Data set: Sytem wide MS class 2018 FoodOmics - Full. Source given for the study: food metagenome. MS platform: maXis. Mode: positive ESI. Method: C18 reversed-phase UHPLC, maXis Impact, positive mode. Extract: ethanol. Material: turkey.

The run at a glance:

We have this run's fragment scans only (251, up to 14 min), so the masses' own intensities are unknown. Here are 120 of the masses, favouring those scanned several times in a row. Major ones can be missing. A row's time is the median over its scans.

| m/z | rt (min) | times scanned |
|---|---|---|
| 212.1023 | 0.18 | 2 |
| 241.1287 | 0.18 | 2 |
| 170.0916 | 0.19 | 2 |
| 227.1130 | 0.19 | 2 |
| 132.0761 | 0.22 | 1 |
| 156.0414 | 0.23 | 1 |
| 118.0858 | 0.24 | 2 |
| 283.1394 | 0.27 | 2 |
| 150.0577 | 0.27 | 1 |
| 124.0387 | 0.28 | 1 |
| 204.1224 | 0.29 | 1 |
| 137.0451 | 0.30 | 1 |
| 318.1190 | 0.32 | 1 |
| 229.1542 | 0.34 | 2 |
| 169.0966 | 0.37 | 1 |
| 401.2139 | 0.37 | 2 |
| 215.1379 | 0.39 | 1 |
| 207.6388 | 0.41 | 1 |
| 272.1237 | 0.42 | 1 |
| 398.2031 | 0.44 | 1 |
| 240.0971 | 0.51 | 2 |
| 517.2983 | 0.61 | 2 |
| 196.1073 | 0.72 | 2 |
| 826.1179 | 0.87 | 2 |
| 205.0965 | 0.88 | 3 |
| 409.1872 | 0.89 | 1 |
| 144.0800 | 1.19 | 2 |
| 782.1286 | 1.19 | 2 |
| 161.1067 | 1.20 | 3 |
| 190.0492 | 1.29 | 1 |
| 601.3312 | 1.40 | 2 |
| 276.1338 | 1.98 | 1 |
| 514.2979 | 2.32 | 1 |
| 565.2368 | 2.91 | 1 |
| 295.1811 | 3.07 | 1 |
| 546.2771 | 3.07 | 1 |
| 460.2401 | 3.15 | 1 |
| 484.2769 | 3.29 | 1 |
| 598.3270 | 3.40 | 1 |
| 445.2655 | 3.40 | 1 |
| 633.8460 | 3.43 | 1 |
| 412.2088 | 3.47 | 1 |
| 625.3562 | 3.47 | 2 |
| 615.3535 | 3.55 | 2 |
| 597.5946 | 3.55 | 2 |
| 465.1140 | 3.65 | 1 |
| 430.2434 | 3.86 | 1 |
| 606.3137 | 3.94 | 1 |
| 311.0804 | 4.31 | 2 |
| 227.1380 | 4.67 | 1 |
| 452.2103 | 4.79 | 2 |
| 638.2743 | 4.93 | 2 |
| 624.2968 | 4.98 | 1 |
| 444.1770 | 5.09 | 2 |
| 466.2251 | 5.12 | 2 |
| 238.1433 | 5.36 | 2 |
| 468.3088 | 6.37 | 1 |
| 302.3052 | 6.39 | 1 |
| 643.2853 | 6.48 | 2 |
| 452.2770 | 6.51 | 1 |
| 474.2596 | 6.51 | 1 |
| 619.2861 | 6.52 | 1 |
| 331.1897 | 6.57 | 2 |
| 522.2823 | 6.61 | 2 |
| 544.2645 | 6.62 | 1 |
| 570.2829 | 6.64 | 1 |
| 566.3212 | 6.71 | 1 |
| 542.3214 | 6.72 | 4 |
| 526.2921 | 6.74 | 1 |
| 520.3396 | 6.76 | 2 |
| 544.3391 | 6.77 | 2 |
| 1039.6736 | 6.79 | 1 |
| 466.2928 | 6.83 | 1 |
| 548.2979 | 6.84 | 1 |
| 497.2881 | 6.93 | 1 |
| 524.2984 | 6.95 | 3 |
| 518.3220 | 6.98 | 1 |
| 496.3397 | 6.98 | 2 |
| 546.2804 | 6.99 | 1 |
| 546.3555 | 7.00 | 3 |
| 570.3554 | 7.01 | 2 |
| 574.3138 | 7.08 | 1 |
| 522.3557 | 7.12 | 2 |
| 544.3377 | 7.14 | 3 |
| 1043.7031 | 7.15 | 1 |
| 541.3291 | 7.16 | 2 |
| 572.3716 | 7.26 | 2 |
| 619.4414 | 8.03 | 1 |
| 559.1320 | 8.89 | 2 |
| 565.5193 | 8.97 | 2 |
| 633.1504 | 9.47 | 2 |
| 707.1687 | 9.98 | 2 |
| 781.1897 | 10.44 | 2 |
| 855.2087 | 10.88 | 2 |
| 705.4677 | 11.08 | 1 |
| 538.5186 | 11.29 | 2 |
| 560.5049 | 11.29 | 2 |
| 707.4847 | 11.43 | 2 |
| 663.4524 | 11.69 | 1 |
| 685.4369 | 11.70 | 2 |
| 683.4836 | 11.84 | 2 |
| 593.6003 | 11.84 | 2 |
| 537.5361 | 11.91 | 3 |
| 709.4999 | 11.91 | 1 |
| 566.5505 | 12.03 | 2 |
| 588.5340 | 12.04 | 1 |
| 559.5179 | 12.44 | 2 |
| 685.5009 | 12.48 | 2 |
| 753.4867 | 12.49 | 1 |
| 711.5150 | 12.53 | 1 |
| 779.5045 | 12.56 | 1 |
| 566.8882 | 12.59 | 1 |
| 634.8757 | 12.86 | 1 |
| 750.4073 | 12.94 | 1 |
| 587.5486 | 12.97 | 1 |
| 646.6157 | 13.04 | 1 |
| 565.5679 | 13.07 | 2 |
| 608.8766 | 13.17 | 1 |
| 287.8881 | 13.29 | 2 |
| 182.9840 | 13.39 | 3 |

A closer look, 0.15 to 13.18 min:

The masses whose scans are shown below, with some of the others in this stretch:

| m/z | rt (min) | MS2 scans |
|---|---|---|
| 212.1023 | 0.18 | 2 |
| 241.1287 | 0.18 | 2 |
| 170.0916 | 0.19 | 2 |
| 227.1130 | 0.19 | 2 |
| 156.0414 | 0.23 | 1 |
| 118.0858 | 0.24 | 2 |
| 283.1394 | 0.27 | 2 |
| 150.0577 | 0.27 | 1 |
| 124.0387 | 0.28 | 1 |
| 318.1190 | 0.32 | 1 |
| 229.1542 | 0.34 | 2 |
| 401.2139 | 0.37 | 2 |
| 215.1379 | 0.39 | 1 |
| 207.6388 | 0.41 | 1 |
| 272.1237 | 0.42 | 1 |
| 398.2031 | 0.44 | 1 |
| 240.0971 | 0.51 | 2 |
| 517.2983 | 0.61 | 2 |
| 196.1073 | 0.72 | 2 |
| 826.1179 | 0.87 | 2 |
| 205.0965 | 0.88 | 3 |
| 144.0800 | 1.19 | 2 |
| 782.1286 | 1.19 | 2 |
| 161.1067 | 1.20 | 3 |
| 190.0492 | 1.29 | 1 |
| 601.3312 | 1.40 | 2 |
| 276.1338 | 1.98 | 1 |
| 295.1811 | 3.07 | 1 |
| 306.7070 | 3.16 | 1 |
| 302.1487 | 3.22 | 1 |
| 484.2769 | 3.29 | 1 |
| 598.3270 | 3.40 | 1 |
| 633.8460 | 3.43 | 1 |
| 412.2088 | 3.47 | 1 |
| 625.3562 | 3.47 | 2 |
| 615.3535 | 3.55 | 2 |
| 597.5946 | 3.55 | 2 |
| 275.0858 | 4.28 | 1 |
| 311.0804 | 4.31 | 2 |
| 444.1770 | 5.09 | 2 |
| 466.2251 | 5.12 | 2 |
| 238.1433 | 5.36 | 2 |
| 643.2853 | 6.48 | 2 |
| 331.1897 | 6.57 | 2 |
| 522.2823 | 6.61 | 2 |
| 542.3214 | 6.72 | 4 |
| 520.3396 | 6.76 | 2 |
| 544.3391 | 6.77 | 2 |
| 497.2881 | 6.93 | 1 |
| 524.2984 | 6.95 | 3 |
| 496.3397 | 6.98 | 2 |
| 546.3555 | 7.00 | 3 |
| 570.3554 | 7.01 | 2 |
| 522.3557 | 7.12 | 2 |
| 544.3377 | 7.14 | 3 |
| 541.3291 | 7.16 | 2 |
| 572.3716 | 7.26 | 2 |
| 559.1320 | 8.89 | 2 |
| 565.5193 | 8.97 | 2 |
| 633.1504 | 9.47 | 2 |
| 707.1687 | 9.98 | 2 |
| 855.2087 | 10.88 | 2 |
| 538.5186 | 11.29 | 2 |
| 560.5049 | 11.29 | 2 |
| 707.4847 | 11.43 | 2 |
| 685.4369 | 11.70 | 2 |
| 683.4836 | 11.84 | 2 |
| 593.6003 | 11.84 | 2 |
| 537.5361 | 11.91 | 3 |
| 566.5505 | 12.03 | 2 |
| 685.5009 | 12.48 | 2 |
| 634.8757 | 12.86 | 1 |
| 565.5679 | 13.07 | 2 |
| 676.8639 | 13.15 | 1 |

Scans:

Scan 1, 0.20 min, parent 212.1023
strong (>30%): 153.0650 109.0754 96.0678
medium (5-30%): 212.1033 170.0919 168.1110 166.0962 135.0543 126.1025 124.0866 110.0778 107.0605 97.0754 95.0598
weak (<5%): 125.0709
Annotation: Likely N-Acetyl-3-methylhistidine, CC(=O)NC(Cc1cncn1C)C(=O)O (C9H13N3O3, [M+H]+). Likely class: Carboxylic acids and derivatives.
Fragment ions: 212.1033: C9H14N3O3+ precursor | 170.0919: C7H12N3O2+ (C2H2O lost) | 166.0962: C8H12N3O+ (CH2O2 lost) | 153.0650: C7H9N2O2+ from *C(Cc1cncn1C)C(=O)O | 135.0543: C7H7N2O+ (C2H7NO2 lost) | 126.1025: C6H12N3+ (C3H2O3 lost) | 125.0709: C6H9N2O+ (C3H5NO2 lost) | 124.0866: C6H10N3+ (C3H4O3 lost) | 109.0754: C6H9N2+ (C3H5NO3 lost) | 107.0605: C6H7N2+ (C3H7NO3 lost) | 97.0754: C5H9N2+ from *Cc1cncn1C | 95.0598: C5H7N2+ from *Cc1cncn1C
Chance of each structure for C9H13N3O3 [M+H]+: N-Acetyl-3-methylhistidine, CC(=O)NC(Cc1cncn1C)C(=O)O, p=0.78 | N-Acetyl-1-methyl-histidine, CC(=O)NC(Cc1cn(C)cn1)C(=O)O, p=0.03 | something else, p=0.19

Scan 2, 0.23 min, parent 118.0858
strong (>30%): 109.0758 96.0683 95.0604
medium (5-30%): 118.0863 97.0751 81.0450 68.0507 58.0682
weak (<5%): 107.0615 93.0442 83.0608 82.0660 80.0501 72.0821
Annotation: Not annotated.

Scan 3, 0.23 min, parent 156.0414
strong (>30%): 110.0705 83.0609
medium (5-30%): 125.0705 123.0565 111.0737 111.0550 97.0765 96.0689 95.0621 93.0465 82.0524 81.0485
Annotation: Unknown.

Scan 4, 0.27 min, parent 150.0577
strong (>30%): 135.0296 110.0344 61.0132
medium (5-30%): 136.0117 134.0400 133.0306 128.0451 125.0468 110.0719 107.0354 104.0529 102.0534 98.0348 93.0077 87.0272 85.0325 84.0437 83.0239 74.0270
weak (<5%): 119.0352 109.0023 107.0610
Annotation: Ion formula C5H12NO2S+; adduct and structure open. Some main peaks are unassigned, so the spectrum may be mixed.

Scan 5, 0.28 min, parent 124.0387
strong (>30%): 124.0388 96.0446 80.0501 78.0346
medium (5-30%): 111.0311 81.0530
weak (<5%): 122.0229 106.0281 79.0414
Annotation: Likely nicotinic acid, O=C(O)c1cccnc1 (C6H5NO2, [M+H]+). Likely class: Pyridines and derivatives.
Fragment ions: 124.0388: C6H6NO2+ precursor | 96.0446: C5H6NO+ (CO lost) | 80.0501: C5H6N+ (CO2 lost) | 78.0346: C5H4N+ (CH2O2 lost)
Chance of each structure for C6H5NO2 [M+H]+: nicotinic acid, O=C(O)c1cccnc1, p=0.89 | something else, p=0.11

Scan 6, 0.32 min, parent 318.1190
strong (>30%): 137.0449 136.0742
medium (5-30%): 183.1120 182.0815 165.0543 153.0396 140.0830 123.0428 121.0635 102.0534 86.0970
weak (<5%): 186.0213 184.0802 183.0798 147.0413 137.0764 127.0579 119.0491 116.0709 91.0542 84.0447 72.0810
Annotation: Fragments with one fitting formula: 102.0534 C4H8NO2+, 86.0970 C5H12N+.

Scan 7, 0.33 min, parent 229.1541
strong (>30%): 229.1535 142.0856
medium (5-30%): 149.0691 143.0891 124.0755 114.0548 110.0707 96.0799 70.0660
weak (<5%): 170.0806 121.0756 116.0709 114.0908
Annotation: [M]+ of C11H21N2O3; best candidate, uncertain: Tmap, CC(C(=O)N1CCCC1C(=O)[O-])[N+](C)(C)C.
Fragment ions: 229.1535: C11H21N2O3+ precursor | 170.0806: C8H12NO3+ (C3H9N lost) | 142.0856: C7H12NO2+ (C4H9NO lost) | 124.0755: C7H10NO+ (C4H11NO2 lost) | 114.0548: C5H8NO2+ (C6H13NO lost) | 96.0799: C6H10N+ (C5H11NO3 lost) | 70.0660: C4H8N+ (C7H13NO3 lost)
Chance of each structure: Tmap, CC(C(=O)N1CCCC1C(=O)[O-])[N+](C)(C)C as [M]+, p=0.67 | C[N+](C)(C)CCC(=O)N1CCCC1C(=O)O as [M]+ (in silico), p=0.03 | something else, p=0.30

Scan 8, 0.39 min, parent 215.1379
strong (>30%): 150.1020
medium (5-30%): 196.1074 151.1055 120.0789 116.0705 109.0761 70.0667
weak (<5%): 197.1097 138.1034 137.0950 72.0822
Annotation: Ion formula C10H19N2O3+; adduct and structure open. A better scan would help confirm this. Some main peaks are unassigned, so the spectrum may be mixed.

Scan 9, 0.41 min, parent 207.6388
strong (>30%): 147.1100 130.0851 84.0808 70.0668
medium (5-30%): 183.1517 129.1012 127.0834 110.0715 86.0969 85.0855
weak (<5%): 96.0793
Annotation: Unassigned.

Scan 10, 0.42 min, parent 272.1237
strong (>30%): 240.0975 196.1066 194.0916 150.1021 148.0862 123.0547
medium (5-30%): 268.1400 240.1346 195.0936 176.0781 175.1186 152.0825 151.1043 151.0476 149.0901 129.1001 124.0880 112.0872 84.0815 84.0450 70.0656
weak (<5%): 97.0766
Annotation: Tentative composition C11H18N3O5+. Possibly formed in the source.
Fragment ions: 240.0975: C10H14N3O4+ (CH4O lost) | 196.1066: C9H14N3O2+ (C2H4O3 lost) | 194.0916: C9H12N3O2+ (C2H6O3 lost) | 152.0825: C7H10N3O+ (C4H8O4 lost) | 150.1021: C8H12N3+ (C3H6O5 lost) | 148.0862: C8H10N3+ (C3H8O5 lost) | 123.0547: C6H7N2O+ (C5H11NO4 lost) | 112.0872: C5H10N3+ (C6H8O5 lost) | 97.0766: C5H9N2+ (C6H9NO5 lost) | 84.0815: C5H10N+ (C6H8N2O5 lost) | 84.0450: C4H6NO+ (C7H12N2O4 lost) | 70.0656: C4H8N+

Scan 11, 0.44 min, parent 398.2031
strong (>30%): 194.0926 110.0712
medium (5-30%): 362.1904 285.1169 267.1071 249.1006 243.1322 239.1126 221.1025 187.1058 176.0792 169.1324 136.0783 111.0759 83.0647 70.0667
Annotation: Tentatively CC(C)CC(NC(=O)C(CCC(=O)O)NC(=O)C(N)Cc1cnc[nH]1)C(=O)O or a related isomer (C17H27N5O6, [M+H]+). Likely class: Polypeptides.
Fragment ions: 285.1169: C11H17N4O5+ (C6H11NO lost) | 267.1071: C11H15N4O4+ (C6H13NO2 lost) | 249.1006: C16H13N2O+ | 243.1322: C11H19N2O4+ (C6H9N3O2 lost) | 239.1126: C10H15N4O3+ (C7H13NO3 lost) | 194.0926: C9H12N3O2+ | 169.1324: C9H17N2O+ | 110.0712: C5H8N3+
Chance of each structure for C17H27N5O6 [M+H]+: CC(C)CC(NC(=O)C(CCC(=O)O)NC(=O)C(N)Cc1cnc[nH]1)C(=O)O, p=0.08 | CCC(C)C(NC(=O)C(CCC(=O)O)NC(=O)C(N)Cc1cnc[nH]1)C(=O)O, p=0.06 | something else, p=0.86

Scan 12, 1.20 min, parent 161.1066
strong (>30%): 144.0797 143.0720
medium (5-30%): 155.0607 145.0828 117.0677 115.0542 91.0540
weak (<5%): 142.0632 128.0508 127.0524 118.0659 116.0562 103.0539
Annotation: Likely Tryptamine, NCCc1c[nH]c2ccccc12 (C10H12N2, [M+H]+). Likely class: Indoles and derivatives.
Fragment ions: 144.0797: C10H10N+ (NH3 lost) | 115.0542: C9H7+ (CH6N2 lost) | 103.0539: C8H7+ (C2H6N2 lost) | 91.0540: C7H7+ (C3H6N2 lost)
Chance of each structure for C10H12N2 [M+H]+: Tryptamine, NCCc1c[nH]c2ccccc12, p=0.83 | something else, p=0.17

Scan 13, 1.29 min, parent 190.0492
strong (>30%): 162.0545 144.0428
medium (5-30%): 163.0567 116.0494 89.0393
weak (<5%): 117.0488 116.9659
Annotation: Likely Kynurenic acid, O=C(O)c1cc(=O)c2ccccc2[nH]1 (C10H7NO3, [M+H]+). Likely class: Quinolines and derivatives.
Fragment ions: 162.0545: C9H8NO2+ (CO lost) | 144.0428: C9H6NO+ (CH2O2 lost) | 116.0494: C8H6N+ (C2H2O3 lost) | 89.0393: C7H5+ (C3H3NO3 lost)
Chance of each structure for C10H7NO3 [M+H]+: Kynurenic acid, O=C(O)c1cc(=O)c2ccccc2[nH]1, p=0.79 | 8-hydroxy-2-quinolinecarboxylic acid, O=C(O)c1ccc2cccc(O)c2n1, p=0.05 | something else, p=0.16

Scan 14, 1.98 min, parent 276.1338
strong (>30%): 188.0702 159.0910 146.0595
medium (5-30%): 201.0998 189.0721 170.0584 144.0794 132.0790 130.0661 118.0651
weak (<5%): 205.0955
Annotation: Likely Alanyl-tryptophan, CC(N)C(=O)NC(Cc1c[nH]c2ccccc12)C(=O)O or a close isomer (C14H17N3O3, [M+H]+).
Fragment ions: 205.0955: C11H13N2O2+ (C3H5NO lost) | 188.0702: C11H10NO2+ (C3H8N2O lost) | 170.0584: C11H8NO+ (C3H10N2O2 lost) | 159.0910: C10H11N2+ (C4H7NO3 lost) | 146.0595: C9H8NO+ (C5H10N2O2 lost) | 144.0794: C10H10N+ (C4H8N2O3 lost) | 132.0790: C9H10N+ (C5H8N2O3 lost) | 130.0661: C9H8N+ (C5H10N2O3 lost) | 118.0651: C8H8N+ (C6H10N2O3 lost)

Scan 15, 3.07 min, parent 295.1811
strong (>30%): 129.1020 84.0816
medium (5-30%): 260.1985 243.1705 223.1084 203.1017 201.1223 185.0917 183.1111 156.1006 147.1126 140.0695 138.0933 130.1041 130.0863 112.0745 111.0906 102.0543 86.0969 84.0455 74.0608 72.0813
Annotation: Ranked ion formulas (unconfirmed): C19H23N2O+ 0.33. Fragments with one fitting formula: 102.0543 C4H8NO2+, 86.0969 C5H12N+, 84.0816 C5H10N+, 84.0455 C4H6NO+, 74.0608 C3H8NO+, 72.0813 C4H10N+. Often a marker: 84.0816 (lysine or pipecolate immonium), 84.0455 (glutamate or glutamine fragment); isomers are possible.

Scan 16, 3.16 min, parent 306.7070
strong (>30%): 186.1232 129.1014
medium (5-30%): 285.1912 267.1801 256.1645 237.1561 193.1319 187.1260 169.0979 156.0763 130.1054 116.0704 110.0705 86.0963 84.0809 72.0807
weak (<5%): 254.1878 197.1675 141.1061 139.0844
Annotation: Fragments with one fitting formula: 86.0963 C5H12N+, 84.0809 C5H10N+, 72.0807 C4H10N+. Often a marker: 84.0809 (lysine or pipecolate immonium); isomers are possible.

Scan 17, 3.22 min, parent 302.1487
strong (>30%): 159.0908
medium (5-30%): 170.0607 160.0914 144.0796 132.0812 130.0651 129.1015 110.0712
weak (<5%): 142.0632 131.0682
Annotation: Likely trp-pro, NC(Cc1c[nH]c2ccccc12)C(=O)N1CCCC1C(=O)O or a close isomer (C16H19N3O3, [M+H]+). Likely class: Carboxylic acids and derivatives.
Fragment ions: 170.0607: C11H8NO+ (C5H12N2O2 lost) | 159.0908: C10H11N2+ (C6H9NO3 lost) | 144.0796: C10H10N+ (C6H10N2O3 lost) | 132.0812: C9H10N+ (C7H10N2O3 lost) | 130.0651: C9H8N+ (C7H12N2O3 lost) | 129.1015: C6H13N2O+ (C10H7NO2 lost) | 110.0712: C5H8N3+ (C11H12O3 lost)

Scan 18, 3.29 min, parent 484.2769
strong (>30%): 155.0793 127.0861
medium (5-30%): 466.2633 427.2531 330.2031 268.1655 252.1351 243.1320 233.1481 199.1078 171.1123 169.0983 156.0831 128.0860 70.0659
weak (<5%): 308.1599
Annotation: Precursor loses H2O to 466.2633. Fragments with one fitting formula: 70.0659 C4H8N+.

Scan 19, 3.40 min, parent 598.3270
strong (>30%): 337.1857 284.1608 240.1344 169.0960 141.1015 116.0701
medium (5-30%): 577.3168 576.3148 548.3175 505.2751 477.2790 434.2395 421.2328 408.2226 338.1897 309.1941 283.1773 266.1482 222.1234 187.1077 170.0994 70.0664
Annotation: Fragments with one fitting formula: 116.0701 C5H10NO2+, 70.0664 C4H8N+.

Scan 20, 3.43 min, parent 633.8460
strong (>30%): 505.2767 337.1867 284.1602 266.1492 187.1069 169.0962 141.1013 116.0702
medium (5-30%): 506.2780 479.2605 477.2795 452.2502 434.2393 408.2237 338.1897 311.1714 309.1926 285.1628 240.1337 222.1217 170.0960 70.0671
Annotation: Fragments with one fitting formula: 170.0960 C12H12N+, 116.0702 C5H10NO2+.

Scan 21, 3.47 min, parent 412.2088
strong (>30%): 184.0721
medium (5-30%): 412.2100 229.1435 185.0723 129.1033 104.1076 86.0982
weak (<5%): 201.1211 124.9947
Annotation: Tentatively the lipid LPC 9:1;O (C17H34NO8P, [M+H]+).
Fragment ions: 412.2100: C17H35NO8P+ precursor | 229.1435: C12H21O4+ (C5H14NO4P lost) | 184.0721: C5H15NO4P+ | 104.1076: C5H14NO+

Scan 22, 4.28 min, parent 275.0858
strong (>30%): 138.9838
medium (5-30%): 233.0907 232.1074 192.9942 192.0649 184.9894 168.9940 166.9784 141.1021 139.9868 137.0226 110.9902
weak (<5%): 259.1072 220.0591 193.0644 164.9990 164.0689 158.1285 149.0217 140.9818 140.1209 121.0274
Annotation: Reads as calcium adduct ion (CaC10H21NO3S+).

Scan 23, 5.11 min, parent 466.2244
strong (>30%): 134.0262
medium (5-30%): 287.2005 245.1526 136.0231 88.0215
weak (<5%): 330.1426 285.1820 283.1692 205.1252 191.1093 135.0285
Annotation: Ranked ion formulas (unconfirmed): C24H36NO6S+ 0.27.

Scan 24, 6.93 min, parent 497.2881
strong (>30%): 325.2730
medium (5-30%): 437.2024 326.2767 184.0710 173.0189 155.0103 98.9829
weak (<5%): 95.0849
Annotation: Tentatively the lipid LPG 17:1 (C23H45O9P, [M+H]+).
Fragment ions: 325.2730: C20H37O3+ (C3H9O6P lost) | 155.0103: C3H8O5P+ | 98.9829: H4O4P+ | 95.0849: C7H11+

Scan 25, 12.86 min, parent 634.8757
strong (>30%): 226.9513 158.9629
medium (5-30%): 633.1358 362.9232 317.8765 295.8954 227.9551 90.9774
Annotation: Likely salt cluster ion.

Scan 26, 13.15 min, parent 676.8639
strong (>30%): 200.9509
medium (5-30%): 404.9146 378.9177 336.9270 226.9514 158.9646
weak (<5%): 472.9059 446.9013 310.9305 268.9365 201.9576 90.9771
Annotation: Likely inorganic or metal-containing ion.

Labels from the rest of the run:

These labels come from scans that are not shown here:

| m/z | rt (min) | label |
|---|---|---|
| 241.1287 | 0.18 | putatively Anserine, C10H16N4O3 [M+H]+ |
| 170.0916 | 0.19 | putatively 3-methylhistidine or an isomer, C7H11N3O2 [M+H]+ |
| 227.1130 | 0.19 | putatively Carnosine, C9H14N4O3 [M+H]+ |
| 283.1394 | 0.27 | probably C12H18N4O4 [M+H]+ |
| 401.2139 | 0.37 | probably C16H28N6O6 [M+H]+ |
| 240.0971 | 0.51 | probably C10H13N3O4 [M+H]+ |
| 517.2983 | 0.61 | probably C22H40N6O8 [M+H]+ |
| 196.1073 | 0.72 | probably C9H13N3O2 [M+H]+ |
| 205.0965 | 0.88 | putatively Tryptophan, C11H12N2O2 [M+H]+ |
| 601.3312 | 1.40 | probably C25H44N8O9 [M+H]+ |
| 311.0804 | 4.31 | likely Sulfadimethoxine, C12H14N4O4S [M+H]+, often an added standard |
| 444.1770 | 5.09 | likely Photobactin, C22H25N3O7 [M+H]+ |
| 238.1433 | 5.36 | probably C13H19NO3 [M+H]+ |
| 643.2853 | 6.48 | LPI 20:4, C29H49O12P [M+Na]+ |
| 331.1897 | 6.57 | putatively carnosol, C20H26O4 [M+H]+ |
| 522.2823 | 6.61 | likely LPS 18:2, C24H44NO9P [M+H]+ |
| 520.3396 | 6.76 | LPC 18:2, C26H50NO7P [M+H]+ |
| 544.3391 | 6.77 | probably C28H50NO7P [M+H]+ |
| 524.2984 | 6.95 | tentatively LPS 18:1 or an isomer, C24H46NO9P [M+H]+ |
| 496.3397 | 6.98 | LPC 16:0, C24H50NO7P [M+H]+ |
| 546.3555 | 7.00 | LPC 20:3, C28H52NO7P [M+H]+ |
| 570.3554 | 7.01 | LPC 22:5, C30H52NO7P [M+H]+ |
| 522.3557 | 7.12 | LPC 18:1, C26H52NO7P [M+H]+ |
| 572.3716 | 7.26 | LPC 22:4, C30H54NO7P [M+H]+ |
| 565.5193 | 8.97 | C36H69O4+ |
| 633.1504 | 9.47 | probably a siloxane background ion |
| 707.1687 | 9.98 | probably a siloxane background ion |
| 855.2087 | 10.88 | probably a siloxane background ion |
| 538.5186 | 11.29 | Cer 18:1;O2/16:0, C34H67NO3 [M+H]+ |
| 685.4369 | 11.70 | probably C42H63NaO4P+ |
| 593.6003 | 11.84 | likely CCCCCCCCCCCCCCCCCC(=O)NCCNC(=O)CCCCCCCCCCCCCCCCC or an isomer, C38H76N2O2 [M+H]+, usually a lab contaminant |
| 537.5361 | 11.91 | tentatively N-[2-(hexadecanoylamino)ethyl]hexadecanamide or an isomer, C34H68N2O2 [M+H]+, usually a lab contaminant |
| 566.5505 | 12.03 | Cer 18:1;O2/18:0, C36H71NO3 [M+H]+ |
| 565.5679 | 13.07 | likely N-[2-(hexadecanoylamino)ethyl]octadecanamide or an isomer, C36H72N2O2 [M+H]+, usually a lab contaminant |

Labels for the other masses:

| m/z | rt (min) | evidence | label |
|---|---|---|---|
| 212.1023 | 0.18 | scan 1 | likely N-Acetyl-3-methylhistidine, C9H13N3O3 [M+H]+ |
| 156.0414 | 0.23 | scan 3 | unknown |
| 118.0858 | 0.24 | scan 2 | unknown |
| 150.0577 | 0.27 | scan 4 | probably C5H12NO2S+ (the spectrum may be mixed) |
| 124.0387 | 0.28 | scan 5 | likely nicotinic acid, C6H5NO2 [M+H]+ |
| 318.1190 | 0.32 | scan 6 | unknown |
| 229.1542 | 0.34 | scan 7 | tentatively Tmap, C11H21N2O3 [M]+ |
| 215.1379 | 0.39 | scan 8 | probably C10H19N2O3+ (the spectrum may be mixed) |
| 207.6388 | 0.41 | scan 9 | unknown |
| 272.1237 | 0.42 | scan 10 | tentatively C11H18N3O5+ |
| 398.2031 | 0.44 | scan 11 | tentatively CC(C)CC(NC(=O)C(CCC(=O)O)NC(=O)C(N)Cc1cnc[nH]1)C(=O)O or an isomer, C17H27N5O6 [M+H]+ |
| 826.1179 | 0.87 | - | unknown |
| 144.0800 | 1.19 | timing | probably [M+H-NH3]+ of the molecule that gives 161.1067 (likely Tryptamine) |
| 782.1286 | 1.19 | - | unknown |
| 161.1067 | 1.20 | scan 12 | likely Tryptamine, C10H12N2 [M+H]+ |
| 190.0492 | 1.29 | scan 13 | likely Kynurenic acid, C10H7NO3 [M+H]+ |
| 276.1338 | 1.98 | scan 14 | likely Alanyl-tryptophan or an isomer, C14H17N3O3 [M+H]+ |
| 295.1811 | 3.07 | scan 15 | unknown |
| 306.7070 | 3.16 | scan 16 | unknown |
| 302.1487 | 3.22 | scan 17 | likely trp-pro or an isomer, C16H19N3O3 [M+H]+ |
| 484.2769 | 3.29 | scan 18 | unknown |
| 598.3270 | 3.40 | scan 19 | unknown |
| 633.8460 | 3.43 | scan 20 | unknown |
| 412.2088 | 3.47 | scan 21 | tentatively LPC 9:1;O, C17H34NO8P [M+H]+ |
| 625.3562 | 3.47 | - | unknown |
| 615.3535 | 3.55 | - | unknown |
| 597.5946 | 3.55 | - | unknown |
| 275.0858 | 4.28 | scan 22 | probably a calcium adduct ion |
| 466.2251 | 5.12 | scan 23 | unknown |
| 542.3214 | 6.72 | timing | probably [M+Na]+ of the molecule that gives 520.3396 (LPC 18:2) |
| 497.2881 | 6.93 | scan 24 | tentatively LPG 17:1, C23H45O9P [M+H]+ |
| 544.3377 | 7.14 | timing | probably [M+Na]+ of the molecule that gives 522.3557 (LPC 18:1) |
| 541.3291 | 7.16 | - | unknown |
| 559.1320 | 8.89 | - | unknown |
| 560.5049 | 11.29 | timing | probably [M+Na]+ of the molecule that gives 538.5186 (Cer 18:1;O2/16:0) |
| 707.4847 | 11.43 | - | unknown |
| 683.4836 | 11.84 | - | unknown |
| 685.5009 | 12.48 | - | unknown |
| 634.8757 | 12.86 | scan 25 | probably a salt cluster ion |
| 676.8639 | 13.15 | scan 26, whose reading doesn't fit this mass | unknown |

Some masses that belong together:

- At 1.20 min, 2 masses probably come from one molecule, likely Tryptamine (C10H12N2): 161.1067 [M+H]+ and 144.0800 [M+H-NH3]+.
- At 6.76 min, 2 masses probably come from one molecule, LPC 18:2 (C26H50NO7P): 520.3396 [M+H]+ and 542.3214 [M+Na]+.
- At 7.12 min, 2 masses probably come from one molecule, LPC 18:1 (C26H52NO7P): 522.3557 [M+H]+ and 544.3377 [M+Na]+.
- At 11.29 min, 2 masses probably come from one molecule, Cer 18:1;O2/16:0 (C34H67NO3): 538.5186 [M+H]+ and 560.5049 [M+Na]+.